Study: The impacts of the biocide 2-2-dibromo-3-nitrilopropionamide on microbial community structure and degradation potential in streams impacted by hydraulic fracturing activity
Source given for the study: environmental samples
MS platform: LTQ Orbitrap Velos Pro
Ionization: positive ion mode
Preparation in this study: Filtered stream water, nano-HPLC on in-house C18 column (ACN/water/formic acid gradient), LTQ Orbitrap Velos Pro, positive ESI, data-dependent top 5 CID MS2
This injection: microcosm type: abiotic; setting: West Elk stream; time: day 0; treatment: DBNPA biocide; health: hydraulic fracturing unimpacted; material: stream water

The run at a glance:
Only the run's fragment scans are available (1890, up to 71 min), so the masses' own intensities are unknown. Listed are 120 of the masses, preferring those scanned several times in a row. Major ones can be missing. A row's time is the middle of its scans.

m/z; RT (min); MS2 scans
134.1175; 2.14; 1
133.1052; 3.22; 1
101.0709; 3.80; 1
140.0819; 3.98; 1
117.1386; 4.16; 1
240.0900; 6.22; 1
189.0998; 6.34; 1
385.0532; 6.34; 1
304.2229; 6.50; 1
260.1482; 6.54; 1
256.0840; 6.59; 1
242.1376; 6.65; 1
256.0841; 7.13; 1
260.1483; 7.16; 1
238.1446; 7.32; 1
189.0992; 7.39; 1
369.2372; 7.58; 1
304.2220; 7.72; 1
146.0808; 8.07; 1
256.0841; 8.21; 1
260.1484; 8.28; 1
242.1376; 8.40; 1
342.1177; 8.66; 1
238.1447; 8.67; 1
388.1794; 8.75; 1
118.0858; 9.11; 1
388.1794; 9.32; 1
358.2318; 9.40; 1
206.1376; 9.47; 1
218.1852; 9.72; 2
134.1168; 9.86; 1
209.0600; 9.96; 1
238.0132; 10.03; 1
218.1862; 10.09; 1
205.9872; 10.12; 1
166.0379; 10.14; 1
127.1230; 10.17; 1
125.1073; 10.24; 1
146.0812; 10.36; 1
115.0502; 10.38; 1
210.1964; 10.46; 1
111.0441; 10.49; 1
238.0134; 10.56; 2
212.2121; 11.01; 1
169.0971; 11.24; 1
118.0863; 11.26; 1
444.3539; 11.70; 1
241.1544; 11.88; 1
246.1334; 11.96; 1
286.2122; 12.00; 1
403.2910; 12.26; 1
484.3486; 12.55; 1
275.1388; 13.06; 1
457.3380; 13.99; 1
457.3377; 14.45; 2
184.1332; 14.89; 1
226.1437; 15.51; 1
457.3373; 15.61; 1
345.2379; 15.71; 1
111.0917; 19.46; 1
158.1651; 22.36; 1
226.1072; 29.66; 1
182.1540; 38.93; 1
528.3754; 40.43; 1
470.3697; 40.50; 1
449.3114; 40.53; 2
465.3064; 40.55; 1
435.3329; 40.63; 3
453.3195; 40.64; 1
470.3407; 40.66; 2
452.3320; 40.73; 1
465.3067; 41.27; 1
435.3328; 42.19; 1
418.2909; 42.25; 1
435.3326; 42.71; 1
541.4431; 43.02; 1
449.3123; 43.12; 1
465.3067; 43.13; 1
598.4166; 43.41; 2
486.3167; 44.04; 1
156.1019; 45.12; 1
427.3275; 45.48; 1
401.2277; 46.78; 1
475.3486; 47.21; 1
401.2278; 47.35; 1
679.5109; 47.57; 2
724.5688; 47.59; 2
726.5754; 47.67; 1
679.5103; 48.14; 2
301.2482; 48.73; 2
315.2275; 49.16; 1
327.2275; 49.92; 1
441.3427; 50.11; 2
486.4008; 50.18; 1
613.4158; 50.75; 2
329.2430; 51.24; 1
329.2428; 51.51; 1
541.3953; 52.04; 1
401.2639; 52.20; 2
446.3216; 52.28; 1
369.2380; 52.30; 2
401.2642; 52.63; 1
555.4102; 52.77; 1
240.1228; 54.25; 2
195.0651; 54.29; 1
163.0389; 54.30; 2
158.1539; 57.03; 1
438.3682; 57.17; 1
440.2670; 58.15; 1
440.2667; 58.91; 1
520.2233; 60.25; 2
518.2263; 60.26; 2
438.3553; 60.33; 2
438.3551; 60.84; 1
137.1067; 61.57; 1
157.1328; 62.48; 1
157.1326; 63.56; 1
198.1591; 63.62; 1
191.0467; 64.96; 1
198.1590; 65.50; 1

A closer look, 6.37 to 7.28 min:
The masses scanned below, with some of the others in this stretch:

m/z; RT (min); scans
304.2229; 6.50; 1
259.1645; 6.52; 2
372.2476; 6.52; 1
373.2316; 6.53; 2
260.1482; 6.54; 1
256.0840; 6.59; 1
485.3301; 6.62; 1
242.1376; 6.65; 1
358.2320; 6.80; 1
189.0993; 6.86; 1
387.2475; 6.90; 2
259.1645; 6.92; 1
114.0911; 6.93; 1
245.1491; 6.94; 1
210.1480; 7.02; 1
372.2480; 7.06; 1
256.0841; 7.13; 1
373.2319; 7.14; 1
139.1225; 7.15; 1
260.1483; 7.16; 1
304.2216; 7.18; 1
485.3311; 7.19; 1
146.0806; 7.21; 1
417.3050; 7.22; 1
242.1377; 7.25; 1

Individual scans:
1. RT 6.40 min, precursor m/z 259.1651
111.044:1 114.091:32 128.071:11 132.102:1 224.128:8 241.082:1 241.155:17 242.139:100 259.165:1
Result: Likely formula C12H22N2O4 ([M+H]+, ion C12H23N2O4+). Confidence 0.93.
Peaks: 259.165 C12H23N2O4+ precursor | 242.139 C12H20NO4+ loss of NH3 | 241.155 C12H21N2O3+ loss of H2O | 224.128 C12H18NO3+ loss of H2O + NH3 | 128.071 C6H10NO2+ | 114.091 C6H12NO+
Ranked candidates for C12H22N2O4 [M+H]+: NC(=O)CCCCC(=O)NCCCCCC(=O)O (in silico) 12% | none of these 88%

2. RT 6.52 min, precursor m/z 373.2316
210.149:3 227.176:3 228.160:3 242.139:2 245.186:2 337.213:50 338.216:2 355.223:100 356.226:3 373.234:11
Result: Likely formula C18H32N2O6 ([M+H]+, ion C18H33N2O6+). Confidence 0.99.
Peaks: 373.234 C18H33N2O6+ precursor | 355.223 C18H31N2O5+ loss of H2O | 337.213 C18H29N2O4+ loss of 2 H2O
Ranked candidates for C18H32N2O6 [M+H]+: O=C(O)CCCCC(=O)NCCCCCCNC(=O)CCCCC(=O)O 23% | O=C(O)CCCCCNC(=O)CCCCCNC(=O)CCCCC(=O)O (in silico) 13% | none of these 64%

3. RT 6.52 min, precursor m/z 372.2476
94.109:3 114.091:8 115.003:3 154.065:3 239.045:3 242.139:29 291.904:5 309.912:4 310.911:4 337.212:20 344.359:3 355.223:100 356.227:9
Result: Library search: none. Tentative formulas, best first: C18H34N3O5+, score 0.85. Top candidate: [M+H]+ of C18H33N3O5. If C18H34N3O5+: assigned product ions: 355.223 C18H31N2O5+, 337.212 C18H29N2O4+, 242.139 C12H20NO4+, 114.091 C6H12NO+. Neutral losses: NH3 to 355.223, H2O + NH3 to 337.212.

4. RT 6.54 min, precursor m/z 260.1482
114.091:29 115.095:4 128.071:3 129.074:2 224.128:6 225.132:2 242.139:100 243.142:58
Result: Likely formula C12H21NO5 ([M+H]+, ion C12H22NO5+). Confidence 0.96. Class: Fatty Acyls.
Peaks: 242.139 C12H20NO4+ loss of H2O | 224.128 C12H18NO3+ loss of 2 H2O | 114.091 C6H12NO+

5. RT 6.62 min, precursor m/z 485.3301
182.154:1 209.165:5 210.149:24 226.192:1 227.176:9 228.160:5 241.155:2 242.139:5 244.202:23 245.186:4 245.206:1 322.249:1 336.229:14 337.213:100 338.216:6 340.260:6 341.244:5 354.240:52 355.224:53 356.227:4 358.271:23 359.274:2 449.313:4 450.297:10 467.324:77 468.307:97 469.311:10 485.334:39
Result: Likely formula C24H44N4O6 ([M+H]+, ion C24H45N4O6+). Confidence 0.98.
Peaks: 485.334 C24H45N4O6+ precursor | 468.307 C24H42N3O6+ loss of NH3 | 467.324 C24H43N4O5+ loss of H2O | 450.297 C24H40N3O5+ loss of H2O + NH3 | 449.313 C24H41N4O4+ loss of 2 H2O | 358.271 C18H36N3O4+ | 355.224 C18H31N2O5+ | 354.240 C18H32N3O4+ | 341.244 C18H33N2O4+ | 340.260 C18H34N3O3+ | 337.213 C18H29N2O4+ | 336.229 C18H30N3O3+ | 244.202 C12H26N3O2+ | 242.139 C12H20NO4+ | 228.160 C12H22NO3+ | 227.176 C12H23N2O2+ | 210.149 C12H20NO2+ | 209.165 C12H21N2O+

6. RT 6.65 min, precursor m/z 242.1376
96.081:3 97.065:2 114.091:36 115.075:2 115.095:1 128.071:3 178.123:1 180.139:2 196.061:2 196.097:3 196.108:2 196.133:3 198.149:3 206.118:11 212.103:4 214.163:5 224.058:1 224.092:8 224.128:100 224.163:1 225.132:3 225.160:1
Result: Ion formula C12H20NO4+; adduct and structure open. Confidence 0.98.
Peaks: 224.128 C12H18NO3+ loss of H2O | 206.118 C12H16NO2+ loss of 2 H2O | 114.091 C6H12NO+

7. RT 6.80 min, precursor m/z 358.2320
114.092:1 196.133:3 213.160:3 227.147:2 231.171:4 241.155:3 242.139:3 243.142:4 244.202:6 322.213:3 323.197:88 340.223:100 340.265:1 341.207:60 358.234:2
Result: Likely formula C17H31N3O5 ([M+H]+, ion C17H32N3O5+). Confidence 0.87.
Peaks: 358.234 C17H32N3O5+ precursor | 341.207 C17H29N2O5+ loss of NH3 | 340.223 C17H30N3O4+ loss of H2O | 323.197 C17H27N2O4+ loss of H2O + NH3 | 244.202 C12H26N3O2+ | 231.171 C11H23N2O3+

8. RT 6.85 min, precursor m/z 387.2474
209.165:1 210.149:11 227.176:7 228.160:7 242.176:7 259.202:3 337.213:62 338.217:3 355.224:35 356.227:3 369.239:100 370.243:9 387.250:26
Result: Likely formula C19H34N2O6 ([M+H]+, ion C19H35N2O6+). Confidence 0.99.
Peaks: 387.250 C19H35N2O6+ precursor | 369.239 C19H33N2O5+ loss of H2O | 355.224 C18H31N2O5+ loss of CH4O | 337.213 C18H29N2O4+ | 242.176 C13H24NO3+ | 228.160 C12H22NO3+ | 227.176 C12H23N2O2+ | 210.149 C12H20NO2+
Ranked candidates for C19H34N2O6 [M+H]+: COC(=O)CCCCC(=O)NCCCCCCNC(=O)CCCCC(=O)O (in silico) 14% | none of these 86%

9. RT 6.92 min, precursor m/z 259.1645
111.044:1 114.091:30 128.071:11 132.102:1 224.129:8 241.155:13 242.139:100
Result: Likely formula C12H22N2O4 ([M+H]+, ion C12H23N2O4+). Confidence 0.93.
Peaks: 242.139 C12H20NO4+ loss of NH3 | 241.155 C12H21N2O3+ loss of H2O | 224.129 C12H18NO3+ loss of H2O + NH3 | 128.071 C6H10NO2+ | 114.091 C6H12NO+
Ranked candidates for C12H22N2O4 [M+H]+: NC(=O)CCCCC(=O)NCCCCCC(=O)O (in silico) 12% | none of these 88%

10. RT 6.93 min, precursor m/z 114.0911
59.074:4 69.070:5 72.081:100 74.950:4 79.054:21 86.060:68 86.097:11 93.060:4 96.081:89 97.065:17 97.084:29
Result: Ion formula C6H12NO+; adduct and structure open. Confidence 1.00.
Peaks: 97.065 C6H9O+ loss of NH3 | 96.081 C6H10N+ loss of H2O | 86.097 C5H12N+ loss of CO | 86.060 C4H8NO+ loss of C2H4 | 79.054 C6H7+ loss of H2O + NH3 | 72.081 C4H10N+ loss of C2H2O | 69.070 C5H9+ loss of CH3NO

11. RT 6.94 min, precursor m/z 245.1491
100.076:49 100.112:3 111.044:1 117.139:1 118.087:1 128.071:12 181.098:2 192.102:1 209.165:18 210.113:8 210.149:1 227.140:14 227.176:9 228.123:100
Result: Ion formula C11H21N2O4+; adduct and structure open. Confidence 0.92.
Peaks: 228.123 C11H18NO4+ loss of NH3 | 227.140 C11H19N2O3+ loss of H2O | 210.113 C11H16NO3+ loss of H2O + NH3 | 128.071 C6H10NO2+ | 100.076 C5H10NO+

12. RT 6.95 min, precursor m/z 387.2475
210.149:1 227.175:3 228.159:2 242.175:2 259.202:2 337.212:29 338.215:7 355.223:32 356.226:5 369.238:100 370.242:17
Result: Likely formula C19H34N2O6 ([M+H]+, ion C19H35N2O6+). Confidence 0.99.
Peaks: 369.238 C19H33N2O5+ loss of H2O | 355.223 C18H31N2O5+ loss of CH4O | 337.212 C18H29N2O4+
Ranked candidates for C19H34N2O6 [M+H]+: COC(=O)CCCCC(=O)NCCCCCCNC(=O)CCCCC(=O)O (in silico) 14% | none of these 86%

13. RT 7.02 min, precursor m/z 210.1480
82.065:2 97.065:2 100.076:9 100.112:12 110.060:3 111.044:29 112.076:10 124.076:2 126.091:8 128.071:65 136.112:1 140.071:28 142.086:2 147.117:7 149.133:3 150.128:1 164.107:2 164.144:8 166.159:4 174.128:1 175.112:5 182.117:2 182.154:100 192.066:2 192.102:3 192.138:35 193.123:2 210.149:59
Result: Ion formula C12H20NO2+; adduct and structure open. Confidence 0.99.
Peaks: 210.149 C12H20NO2+ precursor | 192.138 C12H18NO+ loss of H2O | 182.154 C11H20NO+ loss of CO | 175.112 C12H15O+ loss of H2O + NH3 | 166.159 C11H20N+ loss of CO2 | 164.144 C11H18N+ loss of CH2O2 | 147.117 C11H15+ loss of CH5NO2 | 140.071 C7H10NO2+ loss of C5H10 | 128.071 C6H10NO2+ loss of C6H10 | 126.091 C7H12NO+ loss of C5H8O | 112.076 C6H10NO+ loss of C6H10O | 111.044 C6H7O2+ loss of C6H13N | 100.112 C6H14N+ | 100.076 C5H10NO+

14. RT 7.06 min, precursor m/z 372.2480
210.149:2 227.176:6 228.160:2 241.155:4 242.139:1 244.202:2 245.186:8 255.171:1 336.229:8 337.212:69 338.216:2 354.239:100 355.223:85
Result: Likely formula C18H33N3O5 ([M+H]+, ion C18H34N3O5+). Confidence 0.78.
Peaks: 355.223 C18H31N2O5+ loss of NH3 | 354.239 C18H32N3O4+ loss of H2O | 337.212 C18H29N2O4+ loss of H2O + NH3 | 336.229 C18H30N3O3+ loss of 2 H2O | 245.186 C12H25N2O3+ | 227.176 C12H23N2O2+

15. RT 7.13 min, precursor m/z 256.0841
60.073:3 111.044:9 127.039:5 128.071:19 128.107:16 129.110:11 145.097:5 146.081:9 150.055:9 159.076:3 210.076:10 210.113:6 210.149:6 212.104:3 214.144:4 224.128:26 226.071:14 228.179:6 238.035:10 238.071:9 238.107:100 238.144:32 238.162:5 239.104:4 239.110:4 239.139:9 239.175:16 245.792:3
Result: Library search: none. No formula scored well. Fragments with one fitting formula: 146.081 C6H12NO3+.

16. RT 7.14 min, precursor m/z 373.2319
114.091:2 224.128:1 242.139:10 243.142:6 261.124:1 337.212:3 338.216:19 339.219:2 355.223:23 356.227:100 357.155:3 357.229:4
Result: Ion formula probably C18H33N2O6+. Much of the strong signal is not assigned to this ion.

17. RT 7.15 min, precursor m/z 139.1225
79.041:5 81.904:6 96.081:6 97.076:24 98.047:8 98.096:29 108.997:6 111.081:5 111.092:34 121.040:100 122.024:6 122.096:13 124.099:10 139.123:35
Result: Ion formula probably C8H15N2+. Confidence 0.82.
Peaks: 139.123 C8H15N2+ precursor | 122.096 C8H12N+ loss of NH3 | 111.092 C6H11N2+ loss of C2H4 | 98.096 C6H12N+ loss of C2H3N | 97.076 C5H9N2+ loss of C3H6 | 96.081 C6H10N+ loss of C2H5N

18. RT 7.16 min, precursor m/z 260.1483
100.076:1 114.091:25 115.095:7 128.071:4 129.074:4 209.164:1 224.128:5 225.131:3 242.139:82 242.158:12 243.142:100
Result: Likely formula C12H21NO5 ([M+H]+, ion C12H22NO5+). Much of the strong signal is not assigned to this ion.

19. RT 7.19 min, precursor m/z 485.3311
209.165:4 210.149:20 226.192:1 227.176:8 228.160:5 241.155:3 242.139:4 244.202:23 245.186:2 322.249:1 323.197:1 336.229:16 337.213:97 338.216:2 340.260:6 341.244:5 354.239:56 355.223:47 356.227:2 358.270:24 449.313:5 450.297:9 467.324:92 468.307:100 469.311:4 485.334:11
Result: Likely formula C24H44N4O6 ([M+H]+, ion C24H45N4O6+). Confidence 0.98.
Peaks: 485.334 C24H45N4O6+ precursor | 468.307 C24H42N3O6+ loss of NH3 | 467.324 C24H43N4O5+ loss of H2O | 450.297 C24H40N3O5+ loss of H2O + NH3 | 449.313 C24H41N4O4+ loss of 2 H2O | 358.270 C18H36N3O4+ | 355.223 C18H31N2O5+ | 354.239 C18H32N3O4+ | 341.244 C18H33N2O4+ | 340.260 C18H34N3O3+ | 337.213 C18H29N2O4+ | 336.229 C18H30N3O3+ | 244.202 C12H26N3O2+ | 242.139 C12H20NO4+ | 228.160 C12H22NO3+ | 227.176 C12H23N2O2+ | 210.149 C12H20NO2+ | 209.165 C12H21N2O+

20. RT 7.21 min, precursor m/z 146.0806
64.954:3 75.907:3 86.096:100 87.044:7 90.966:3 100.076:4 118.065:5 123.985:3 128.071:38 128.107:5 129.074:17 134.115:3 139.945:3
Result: Likely formula C6H11NO3 ([M+H]+, ion C6H12NO3+). Confidence 0.93.
Peaks: 128.071 C6H10NO2+ loss of H2O | 100.076 C5H10NO+ loss of CH2O2 | 87.044 C4H7O2+ loss of C2H5NO

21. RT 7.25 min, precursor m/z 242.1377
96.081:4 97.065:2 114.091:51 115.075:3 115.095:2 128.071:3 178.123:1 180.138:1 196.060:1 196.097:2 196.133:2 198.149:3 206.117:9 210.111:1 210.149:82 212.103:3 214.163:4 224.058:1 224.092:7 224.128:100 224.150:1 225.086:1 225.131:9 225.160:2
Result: Ion formula C12H20NO4+; adduct and structure open. Confidence 0.98.
Peaks: 224.128 C12H18NO3+ loss of H2O | 206.117 C12H16NO2+ loss of 2 H2O | 114.091 C6H12NO+

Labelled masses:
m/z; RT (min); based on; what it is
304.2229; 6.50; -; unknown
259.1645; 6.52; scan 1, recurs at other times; probably C12H22N2O4 [M+H]+ (perhaps background, or a peak's tail)
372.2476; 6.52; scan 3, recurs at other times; unknown (perhaps background, or a peak's tail)
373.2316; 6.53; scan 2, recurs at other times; probably C18H32N2O6 [M+H]+ (perhaps background, or a peak's tail)
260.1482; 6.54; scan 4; probably C12H21NO5 [M+H]+
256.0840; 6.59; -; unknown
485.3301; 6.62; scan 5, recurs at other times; probably C24H44N4O6 [M+H]+ (perhaps background, or a peak's tail)
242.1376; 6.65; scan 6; C12H20NO4+
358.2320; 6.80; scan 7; probably C17H31N3O5 [M+H]+
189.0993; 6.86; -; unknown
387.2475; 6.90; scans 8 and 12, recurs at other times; probably C19H34N2O6 [M+H]+ (perhaps background, or a peak's tail)
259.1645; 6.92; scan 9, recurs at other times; probably C12H22N2O4 [M+H]+ (perhaps background, or a peak's tail)
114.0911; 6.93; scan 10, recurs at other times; C6H12NO+ (perhaps background, or a peak's tail)
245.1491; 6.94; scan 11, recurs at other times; C11H21N2O4+ (perhaps background, or a peak's tail)
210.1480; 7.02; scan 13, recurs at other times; C12H20NO2+ (perhaps background, or a peak's tail)
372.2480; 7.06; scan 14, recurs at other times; probably C18H33N3O5 [M+H]+ (perhaps background, or a peak's tail)
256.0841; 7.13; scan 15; unknown
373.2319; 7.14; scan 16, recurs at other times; tentatively C18H33N2O6+ (the spectrum may be mixed) (perhaps background, or a peak's tail)
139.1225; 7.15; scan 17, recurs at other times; tentatively C8H15N2+ (perhaps background, or a peak's tail)
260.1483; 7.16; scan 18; probably C12H21NO5 [M+H]+ (the spectrum may be mixed)
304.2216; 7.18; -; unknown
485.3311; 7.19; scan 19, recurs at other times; probably C24H44N4O6 [M+H]+ (perhaps background, or a peak's tail)
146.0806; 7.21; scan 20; probably C6H11NO3 [M+H]+
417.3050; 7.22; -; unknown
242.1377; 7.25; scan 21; C12H20NO4+